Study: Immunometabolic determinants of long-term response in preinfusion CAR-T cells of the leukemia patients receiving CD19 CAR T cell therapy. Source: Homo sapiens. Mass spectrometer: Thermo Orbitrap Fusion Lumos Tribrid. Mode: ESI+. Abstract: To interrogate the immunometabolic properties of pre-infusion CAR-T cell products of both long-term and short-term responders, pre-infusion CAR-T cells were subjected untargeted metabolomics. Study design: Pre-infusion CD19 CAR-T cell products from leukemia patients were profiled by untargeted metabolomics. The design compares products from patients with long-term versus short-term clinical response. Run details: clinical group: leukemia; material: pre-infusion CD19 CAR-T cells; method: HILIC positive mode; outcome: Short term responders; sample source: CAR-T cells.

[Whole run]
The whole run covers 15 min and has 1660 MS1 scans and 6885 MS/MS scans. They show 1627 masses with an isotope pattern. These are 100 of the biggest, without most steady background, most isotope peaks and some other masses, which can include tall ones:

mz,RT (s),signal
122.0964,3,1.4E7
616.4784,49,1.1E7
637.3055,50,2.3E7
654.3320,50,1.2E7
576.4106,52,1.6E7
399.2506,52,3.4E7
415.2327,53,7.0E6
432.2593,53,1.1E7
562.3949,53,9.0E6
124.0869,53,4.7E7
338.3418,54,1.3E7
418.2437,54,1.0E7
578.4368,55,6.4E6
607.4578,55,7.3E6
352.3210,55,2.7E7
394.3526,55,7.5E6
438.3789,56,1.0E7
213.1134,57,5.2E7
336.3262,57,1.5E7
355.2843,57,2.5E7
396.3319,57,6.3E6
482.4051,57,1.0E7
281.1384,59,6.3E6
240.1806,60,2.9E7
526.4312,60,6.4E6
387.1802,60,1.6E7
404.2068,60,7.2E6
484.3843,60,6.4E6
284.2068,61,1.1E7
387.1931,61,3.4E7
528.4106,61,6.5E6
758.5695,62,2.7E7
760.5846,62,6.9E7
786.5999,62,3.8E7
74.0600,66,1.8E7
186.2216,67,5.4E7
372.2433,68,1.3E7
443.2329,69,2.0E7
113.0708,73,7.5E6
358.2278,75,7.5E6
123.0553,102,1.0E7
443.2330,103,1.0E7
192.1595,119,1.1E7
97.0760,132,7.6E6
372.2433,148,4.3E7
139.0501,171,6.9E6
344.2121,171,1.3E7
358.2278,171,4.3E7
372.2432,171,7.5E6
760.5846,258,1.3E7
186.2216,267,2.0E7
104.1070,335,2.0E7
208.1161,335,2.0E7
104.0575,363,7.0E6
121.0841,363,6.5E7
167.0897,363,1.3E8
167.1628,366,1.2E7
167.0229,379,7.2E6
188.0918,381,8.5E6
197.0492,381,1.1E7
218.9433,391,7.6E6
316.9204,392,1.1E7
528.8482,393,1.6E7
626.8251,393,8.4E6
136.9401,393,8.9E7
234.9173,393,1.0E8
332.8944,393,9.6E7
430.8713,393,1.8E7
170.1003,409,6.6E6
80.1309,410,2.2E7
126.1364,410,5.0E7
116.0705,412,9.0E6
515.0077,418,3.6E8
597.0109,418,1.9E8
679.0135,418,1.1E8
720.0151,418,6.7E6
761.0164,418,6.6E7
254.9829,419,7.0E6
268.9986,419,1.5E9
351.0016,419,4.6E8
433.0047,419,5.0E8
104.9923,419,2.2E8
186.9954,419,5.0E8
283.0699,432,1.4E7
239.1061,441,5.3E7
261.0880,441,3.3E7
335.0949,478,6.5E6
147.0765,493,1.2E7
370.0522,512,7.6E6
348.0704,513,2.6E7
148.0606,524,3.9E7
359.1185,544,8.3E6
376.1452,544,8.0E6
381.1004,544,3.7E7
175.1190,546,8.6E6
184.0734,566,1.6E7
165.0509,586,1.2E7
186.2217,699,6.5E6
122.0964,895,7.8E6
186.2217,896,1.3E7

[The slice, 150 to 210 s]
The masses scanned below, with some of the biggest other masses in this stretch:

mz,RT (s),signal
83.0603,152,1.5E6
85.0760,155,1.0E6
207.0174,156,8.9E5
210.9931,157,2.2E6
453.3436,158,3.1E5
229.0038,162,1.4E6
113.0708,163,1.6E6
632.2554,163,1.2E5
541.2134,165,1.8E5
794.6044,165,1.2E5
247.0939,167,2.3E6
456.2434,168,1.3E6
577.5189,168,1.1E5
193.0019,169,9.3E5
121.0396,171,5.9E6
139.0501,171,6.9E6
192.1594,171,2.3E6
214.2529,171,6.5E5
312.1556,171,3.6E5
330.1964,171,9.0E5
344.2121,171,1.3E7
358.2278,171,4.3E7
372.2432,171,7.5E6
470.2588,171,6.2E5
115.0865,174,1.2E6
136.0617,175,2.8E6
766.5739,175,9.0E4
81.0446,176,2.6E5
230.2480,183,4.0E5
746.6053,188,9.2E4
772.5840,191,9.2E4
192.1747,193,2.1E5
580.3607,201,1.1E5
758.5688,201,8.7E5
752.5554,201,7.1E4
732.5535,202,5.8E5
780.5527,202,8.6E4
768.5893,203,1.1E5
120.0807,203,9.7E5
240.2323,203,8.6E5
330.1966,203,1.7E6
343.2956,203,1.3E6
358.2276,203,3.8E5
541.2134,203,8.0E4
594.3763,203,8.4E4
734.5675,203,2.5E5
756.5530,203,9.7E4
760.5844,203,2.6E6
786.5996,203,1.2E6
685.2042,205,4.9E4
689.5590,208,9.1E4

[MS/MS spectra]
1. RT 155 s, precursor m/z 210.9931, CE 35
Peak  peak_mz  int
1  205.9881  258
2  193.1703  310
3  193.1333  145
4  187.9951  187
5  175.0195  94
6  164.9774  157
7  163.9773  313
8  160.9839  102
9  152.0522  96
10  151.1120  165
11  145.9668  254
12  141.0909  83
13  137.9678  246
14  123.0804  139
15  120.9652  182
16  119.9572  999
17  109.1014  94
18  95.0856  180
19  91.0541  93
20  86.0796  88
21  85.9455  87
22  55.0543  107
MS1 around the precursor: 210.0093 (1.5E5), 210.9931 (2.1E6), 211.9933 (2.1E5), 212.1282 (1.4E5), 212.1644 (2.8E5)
Reads as inorganic or metal-containing ion. (p = 0.80)

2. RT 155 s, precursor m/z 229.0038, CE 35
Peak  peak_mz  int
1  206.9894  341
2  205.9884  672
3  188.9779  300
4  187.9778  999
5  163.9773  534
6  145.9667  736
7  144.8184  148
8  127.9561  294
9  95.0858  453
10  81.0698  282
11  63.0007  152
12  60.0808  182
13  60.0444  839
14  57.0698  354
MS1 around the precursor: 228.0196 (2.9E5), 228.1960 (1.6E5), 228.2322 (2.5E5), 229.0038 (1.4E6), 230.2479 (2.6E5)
Reads as inorganic or metal-containing ion. This scan alone may not settle the call. (p = 0.78)

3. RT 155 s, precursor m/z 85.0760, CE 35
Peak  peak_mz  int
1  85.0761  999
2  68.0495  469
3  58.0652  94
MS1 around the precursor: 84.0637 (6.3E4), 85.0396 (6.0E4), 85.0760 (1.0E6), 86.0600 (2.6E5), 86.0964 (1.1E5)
C4H9N2+; most likely C4H8N2 as [M+H]+. No structure assigned. (p = 0.70).
Possible structures for C4H8N2 [M+H]+ (probability):
  0.17 4-aminobutanenitrile, N#CCCCN
  0.04 3,4-dihydro-2H-pyrrol-5-amine, NC1=NCCC1
  0.79 something else

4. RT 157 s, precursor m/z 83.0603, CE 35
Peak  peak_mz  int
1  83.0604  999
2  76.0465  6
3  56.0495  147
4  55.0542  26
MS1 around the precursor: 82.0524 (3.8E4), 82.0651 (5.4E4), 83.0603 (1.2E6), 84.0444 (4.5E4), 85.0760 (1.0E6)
C4H7N2+; most likely C4H6N2 as [M+H]+. No structure assigned. (p = 0.83).
Possible structures for C4H6N2 [M+H]+ (probability):
  0.17 Fomepizole, Cc1cn[nH]c1
  0.07 1-Methylimidazole, Cn1ccnc1
  0.06 2-Methylimidazole, Cc1ncc[nH]1
  0.70 something else

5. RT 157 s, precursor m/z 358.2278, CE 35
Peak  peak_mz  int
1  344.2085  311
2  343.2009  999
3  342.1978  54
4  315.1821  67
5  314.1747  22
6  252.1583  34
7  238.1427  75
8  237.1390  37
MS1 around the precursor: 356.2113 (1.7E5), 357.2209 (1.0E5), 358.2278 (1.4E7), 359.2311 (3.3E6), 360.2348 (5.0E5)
Tentative composition C24H28N3+.

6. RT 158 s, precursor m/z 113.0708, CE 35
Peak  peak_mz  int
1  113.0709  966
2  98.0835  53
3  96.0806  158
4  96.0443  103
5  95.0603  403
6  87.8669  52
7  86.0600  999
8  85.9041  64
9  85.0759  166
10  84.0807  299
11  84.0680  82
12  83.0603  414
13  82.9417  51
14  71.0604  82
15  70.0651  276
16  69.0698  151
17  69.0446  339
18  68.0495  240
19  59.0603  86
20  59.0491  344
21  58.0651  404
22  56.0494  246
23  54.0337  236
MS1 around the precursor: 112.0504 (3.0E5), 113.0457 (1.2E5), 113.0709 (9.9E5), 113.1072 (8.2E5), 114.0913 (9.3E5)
C5H9N2O+; most likely C5H8N2O as [M+H]+. No structure assigned. (p = 0.71) The spectrum may be mixed.

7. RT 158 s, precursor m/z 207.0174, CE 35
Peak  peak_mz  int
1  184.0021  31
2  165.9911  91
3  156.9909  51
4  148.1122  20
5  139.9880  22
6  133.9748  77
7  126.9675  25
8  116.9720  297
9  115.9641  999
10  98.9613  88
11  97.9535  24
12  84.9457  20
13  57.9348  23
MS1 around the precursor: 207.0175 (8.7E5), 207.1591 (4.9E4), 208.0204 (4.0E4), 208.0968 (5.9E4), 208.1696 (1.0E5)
Reads as inorganic or metal-containing ion. (p = 0.80)

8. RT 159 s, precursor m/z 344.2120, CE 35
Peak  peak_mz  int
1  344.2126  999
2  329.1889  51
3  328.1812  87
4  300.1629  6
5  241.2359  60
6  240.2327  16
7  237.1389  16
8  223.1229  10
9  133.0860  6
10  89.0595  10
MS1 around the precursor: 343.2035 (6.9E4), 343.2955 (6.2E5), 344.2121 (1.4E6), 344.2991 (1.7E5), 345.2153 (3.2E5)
Tentative composition C23H26N3+. (p = 0.63).
Possible structures for C23H25N3 [M+H]+ (probability):
  0.36 Methyl violet 2B free base, CN(C)c1ccc(C(=C2C=CC(=N)C=C2)c2ccc(N(C)C)cc2)cc1
  0.10 CN=C1C=CC(=C(c2ccc(NC)cc2)c2ccc(N(C)C)cc2)C=C1
  0.03 CC1=CC(=C(c2ccc(N(C)C)cc2)c2ccc(N)c(C)c2)C=CC1=N (in silico)
  0.51 something else

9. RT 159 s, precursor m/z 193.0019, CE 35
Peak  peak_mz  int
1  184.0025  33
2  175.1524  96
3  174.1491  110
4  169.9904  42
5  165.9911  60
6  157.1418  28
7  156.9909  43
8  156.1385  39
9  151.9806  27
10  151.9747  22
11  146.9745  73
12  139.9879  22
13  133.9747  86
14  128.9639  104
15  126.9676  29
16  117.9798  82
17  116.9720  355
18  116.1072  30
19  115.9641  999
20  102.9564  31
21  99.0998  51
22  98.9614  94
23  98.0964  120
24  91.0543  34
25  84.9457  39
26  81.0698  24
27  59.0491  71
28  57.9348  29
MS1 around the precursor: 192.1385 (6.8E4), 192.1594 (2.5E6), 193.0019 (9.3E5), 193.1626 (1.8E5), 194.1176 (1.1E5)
Likely nickel adduct ion: NiC6H7N4+. (p = 0.69)

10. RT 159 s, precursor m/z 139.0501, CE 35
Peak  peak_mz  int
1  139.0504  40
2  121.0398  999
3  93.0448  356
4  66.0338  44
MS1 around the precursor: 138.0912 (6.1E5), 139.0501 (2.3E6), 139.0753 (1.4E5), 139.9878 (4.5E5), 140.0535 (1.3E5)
[M+H]+ of C6H6N2O2; best candidate, uncertain: Urocanic acid, O=C(O)C=Cc1cnc[nH]1. (p = 0.62). Likely class: Azoles.
Possible structures for C6H6N2O2 [M+H]+ (probability):
  0.62 Urocanic acid, O=C(O)C=Cc1cnc[nH]1
  0.38 something else

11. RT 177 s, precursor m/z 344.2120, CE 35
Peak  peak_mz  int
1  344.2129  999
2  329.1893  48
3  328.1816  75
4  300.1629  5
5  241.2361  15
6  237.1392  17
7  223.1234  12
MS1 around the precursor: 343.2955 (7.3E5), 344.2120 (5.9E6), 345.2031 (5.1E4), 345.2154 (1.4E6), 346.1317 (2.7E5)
The ion is C23H26N3+. (p = 1.00)

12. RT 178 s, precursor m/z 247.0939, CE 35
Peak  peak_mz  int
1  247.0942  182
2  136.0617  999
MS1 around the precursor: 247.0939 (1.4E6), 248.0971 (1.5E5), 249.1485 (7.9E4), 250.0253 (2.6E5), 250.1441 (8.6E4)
C10H11N6O2+; most likely C10H10N6O2 as [M+H]+. No structure assigned. (p = 0.97). Likely class: Imidazopyrimidines.
Possible structures for C10H10N6O2 [M+H]+ (probability):
  0.08 Nc1ncnc2c1ncn2C1CCC(=O)NC1=O (in silico)
  0.04 O=C1CCC(C(=O)Nc2ncnc3nc[nH]c23)N1 (in silico)
  0.88 something else

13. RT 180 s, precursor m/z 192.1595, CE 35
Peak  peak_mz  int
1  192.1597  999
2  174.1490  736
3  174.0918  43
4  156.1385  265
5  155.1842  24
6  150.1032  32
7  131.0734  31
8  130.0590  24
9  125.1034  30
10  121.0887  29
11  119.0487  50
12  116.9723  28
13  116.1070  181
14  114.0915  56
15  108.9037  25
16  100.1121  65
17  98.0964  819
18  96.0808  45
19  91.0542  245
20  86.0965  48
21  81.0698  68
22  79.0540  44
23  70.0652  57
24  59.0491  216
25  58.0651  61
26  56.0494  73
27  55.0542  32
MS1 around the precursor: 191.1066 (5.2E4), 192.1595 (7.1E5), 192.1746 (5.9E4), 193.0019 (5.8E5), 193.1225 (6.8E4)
Tentative: Triisopropanolamine (C9H21NO3, [M+H]+), CC(O)CN(CC(C)O)CC(C)O, or a close isomer.

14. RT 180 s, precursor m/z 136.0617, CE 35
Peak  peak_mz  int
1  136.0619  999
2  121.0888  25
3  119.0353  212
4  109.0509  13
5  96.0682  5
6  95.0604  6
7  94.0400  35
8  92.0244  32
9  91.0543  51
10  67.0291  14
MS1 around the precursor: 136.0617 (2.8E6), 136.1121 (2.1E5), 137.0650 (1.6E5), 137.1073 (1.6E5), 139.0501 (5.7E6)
C5H5N5, seen as [M+H]+. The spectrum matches Adenine, Nc1ncnc2[nH]cnc12 (MSI level 2). Regioisomers cannot be ruled out by MS2. Belongs to Imidazopyrimidines.

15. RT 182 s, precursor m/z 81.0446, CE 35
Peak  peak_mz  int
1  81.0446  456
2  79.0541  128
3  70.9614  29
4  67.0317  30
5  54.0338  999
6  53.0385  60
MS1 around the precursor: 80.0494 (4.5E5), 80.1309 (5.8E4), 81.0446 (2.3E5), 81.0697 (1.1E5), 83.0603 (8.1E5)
C4H5N2+; most likely C4H4N2 as [M+H]+. No structure assigned. (p = 0.91).
Possible structures (probability):
  0.15 Pyrimidine, c1cncnc1 as [M+H]+
  0.07 1H-imidazol-5-ylmethanol, OCc1cnc[nH]1 as [M+H-H2O]+
  0.03 Pyrazine, c1cnccn1 as [M+H]+
  0.75 something else

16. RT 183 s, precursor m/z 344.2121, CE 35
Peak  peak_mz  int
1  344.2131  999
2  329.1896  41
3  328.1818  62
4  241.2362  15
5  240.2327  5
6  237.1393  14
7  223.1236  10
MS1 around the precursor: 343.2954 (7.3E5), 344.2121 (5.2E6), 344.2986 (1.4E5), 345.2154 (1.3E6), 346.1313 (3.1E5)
Tentative composition C23H26N3+. (p = 0.63)

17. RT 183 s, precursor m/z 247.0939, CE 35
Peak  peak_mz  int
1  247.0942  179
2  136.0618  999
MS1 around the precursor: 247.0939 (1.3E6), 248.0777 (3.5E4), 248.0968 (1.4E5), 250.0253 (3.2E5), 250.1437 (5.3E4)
The ion is C10H11N6O2+. (p = 0.95).
Possible structures for C10H10N6O2 [M+H]+ (probability):
  0.09 Nc1ncnc2c1ncn2C1CCC(=O)NC1=O (in silico)
  0.06 O=C1CCC(C(=O)Nc2ncnc3nc[nH]c23)N1 (in silico)
  0.85 something else

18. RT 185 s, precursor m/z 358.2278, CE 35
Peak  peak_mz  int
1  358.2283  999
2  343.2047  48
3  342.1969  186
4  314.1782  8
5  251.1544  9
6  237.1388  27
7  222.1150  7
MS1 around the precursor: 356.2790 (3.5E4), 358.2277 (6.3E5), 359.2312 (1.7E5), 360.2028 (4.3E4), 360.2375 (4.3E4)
The ion is C24H28N3+. (p = 1.00) Likely class: Benzene and substituted derivatives.

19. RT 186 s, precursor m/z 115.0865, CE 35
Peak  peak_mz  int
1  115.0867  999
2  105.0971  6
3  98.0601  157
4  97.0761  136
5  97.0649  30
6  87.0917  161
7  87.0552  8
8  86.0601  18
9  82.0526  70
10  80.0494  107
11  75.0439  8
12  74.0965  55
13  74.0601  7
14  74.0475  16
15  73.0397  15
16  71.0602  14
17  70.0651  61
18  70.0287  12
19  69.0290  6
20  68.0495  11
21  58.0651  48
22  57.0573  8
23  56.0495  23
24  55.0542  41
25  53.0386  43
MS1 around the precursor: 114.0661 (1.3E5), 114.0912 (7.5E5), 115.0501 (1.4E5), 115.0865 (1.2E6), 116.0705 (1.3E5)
The ion is C5H11N2O+. (p = 1.00)

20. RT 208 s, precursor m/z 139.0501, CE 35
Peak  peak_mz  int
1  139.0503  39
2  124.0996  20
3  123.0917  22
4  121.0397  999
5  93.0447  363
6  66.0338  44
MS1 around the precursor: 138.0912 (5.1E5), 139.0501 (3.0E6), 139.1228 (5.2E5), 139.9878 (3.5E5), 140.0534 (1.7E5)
[M+H]+ of C6H6N2O2; best candidate, uncertain: Urocanic acid, O=C(O)C=Cc1cnc[nH]1. (p = 0.61). Likely class: Azoles.
Possible structures for C6H6N2O2 [M+H]+ (probability):
  0.61 Urocanic acid, O=C(O)C=Cc1cnc[nH]1
  0.39 something else

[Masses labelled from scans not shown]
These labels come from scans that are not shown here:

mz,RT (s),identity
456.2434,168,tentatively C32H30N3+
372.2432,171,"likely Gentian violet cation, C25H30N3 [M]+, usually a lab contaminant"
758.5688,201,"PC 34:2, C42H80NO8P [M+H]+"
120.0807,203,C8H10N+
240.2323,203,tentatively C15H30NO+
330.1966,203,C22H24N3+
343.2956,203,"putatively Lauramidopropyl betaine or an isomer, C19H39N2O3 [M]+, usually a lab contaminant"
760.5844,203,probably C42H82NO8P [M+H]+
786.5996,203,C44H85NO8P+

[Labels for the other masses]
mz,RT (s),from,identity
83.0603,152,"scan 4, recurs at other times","probably C4H6N2 [M+H]+ (perhaps background, or a peak's tail)"
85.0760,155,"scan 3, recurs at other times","probably C4H8N2 [M+H]+ (perhaps background, or a peak's tail)"
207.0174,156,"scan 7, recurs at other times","probably an inorganic or metal-containing ion (perhaps background, or a peak's tail)"
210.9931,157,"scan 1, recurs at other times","probably an inorganic or metal-containing ion (perhaps background, or a peak's tail)"
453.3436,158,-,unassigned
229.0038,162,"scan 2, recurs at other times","probably an inorganic or metal-containing ion (perhaps background, or a peak's tail)"
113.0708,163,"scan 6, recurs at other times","probably C5H8N2O [M+H]+ (the spectrum may be mixed) (perhaps background, or a peak's tail)"
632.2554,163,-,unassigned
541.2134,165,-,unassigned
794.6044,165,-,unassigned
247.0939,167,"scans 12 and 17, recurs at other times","probably C10H10N6O2 [M+H]+ (perhaps background, or a peak's tail)"
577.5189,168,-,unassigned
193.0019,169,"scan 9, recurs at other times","probably a nickel adduct ion (perhaps background, or a peak's tail)"
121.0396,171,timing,probably [M+H-H2O]+ of the molecule that gives 139.0501 (tentatively Urocanic acid)
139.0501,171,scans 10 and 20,"tentatively Urocanic acid, C6H6N2O2 [M+H]+"
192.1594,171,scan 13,"tentatively Triisopropanolamine or an isomer, C9H21NO3 [M+H]+, usually a lab contaminant"
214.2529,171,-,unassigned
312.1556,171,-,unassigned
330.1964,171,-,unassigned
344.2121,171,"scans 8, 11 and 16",tentatively C23H26N3+
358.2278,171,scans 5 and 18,tentatively C24H28N3+
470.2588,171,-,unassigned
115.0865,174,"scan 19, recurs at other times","C5H11N2O+ (perhaps background, or a peak's tail)"
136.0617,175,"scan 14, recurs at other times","putatively Adenine, C5H5N5 [M+H]+ (perhaps background, or a peak's tail)"
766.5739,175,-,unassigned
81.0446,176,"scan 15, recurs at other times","probably C4H4N2 [M+H]+ (perhaps background, or a peak's tail)"
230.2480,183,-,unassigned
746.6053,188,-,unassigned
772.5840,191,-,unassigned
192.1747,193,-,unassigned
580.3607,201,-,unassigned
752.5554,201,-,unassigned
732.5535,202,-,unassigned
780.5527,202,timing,probably [M+Na]+ of the molecule that gives 758.5688 (PC 34:2)
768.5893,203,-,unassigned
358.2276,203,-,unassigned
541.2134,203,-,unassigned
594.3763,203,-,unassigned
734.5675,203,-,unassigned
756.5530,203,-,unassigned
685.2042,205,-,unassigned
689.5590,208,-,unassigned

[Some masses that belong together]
- At 171 s, 2 masses probably come from one molecule, tentatively Urocanic acid (C6H6N2O2): 139.0501 [M+H]+ and 121.0396 [M+H-H2O]+.
- At 201 s, 2 masses probably come from one molecule, PC 34:2 (C42H80NO8P): 758.5688 [M+H]+ and 780.5527 [M+Na]+.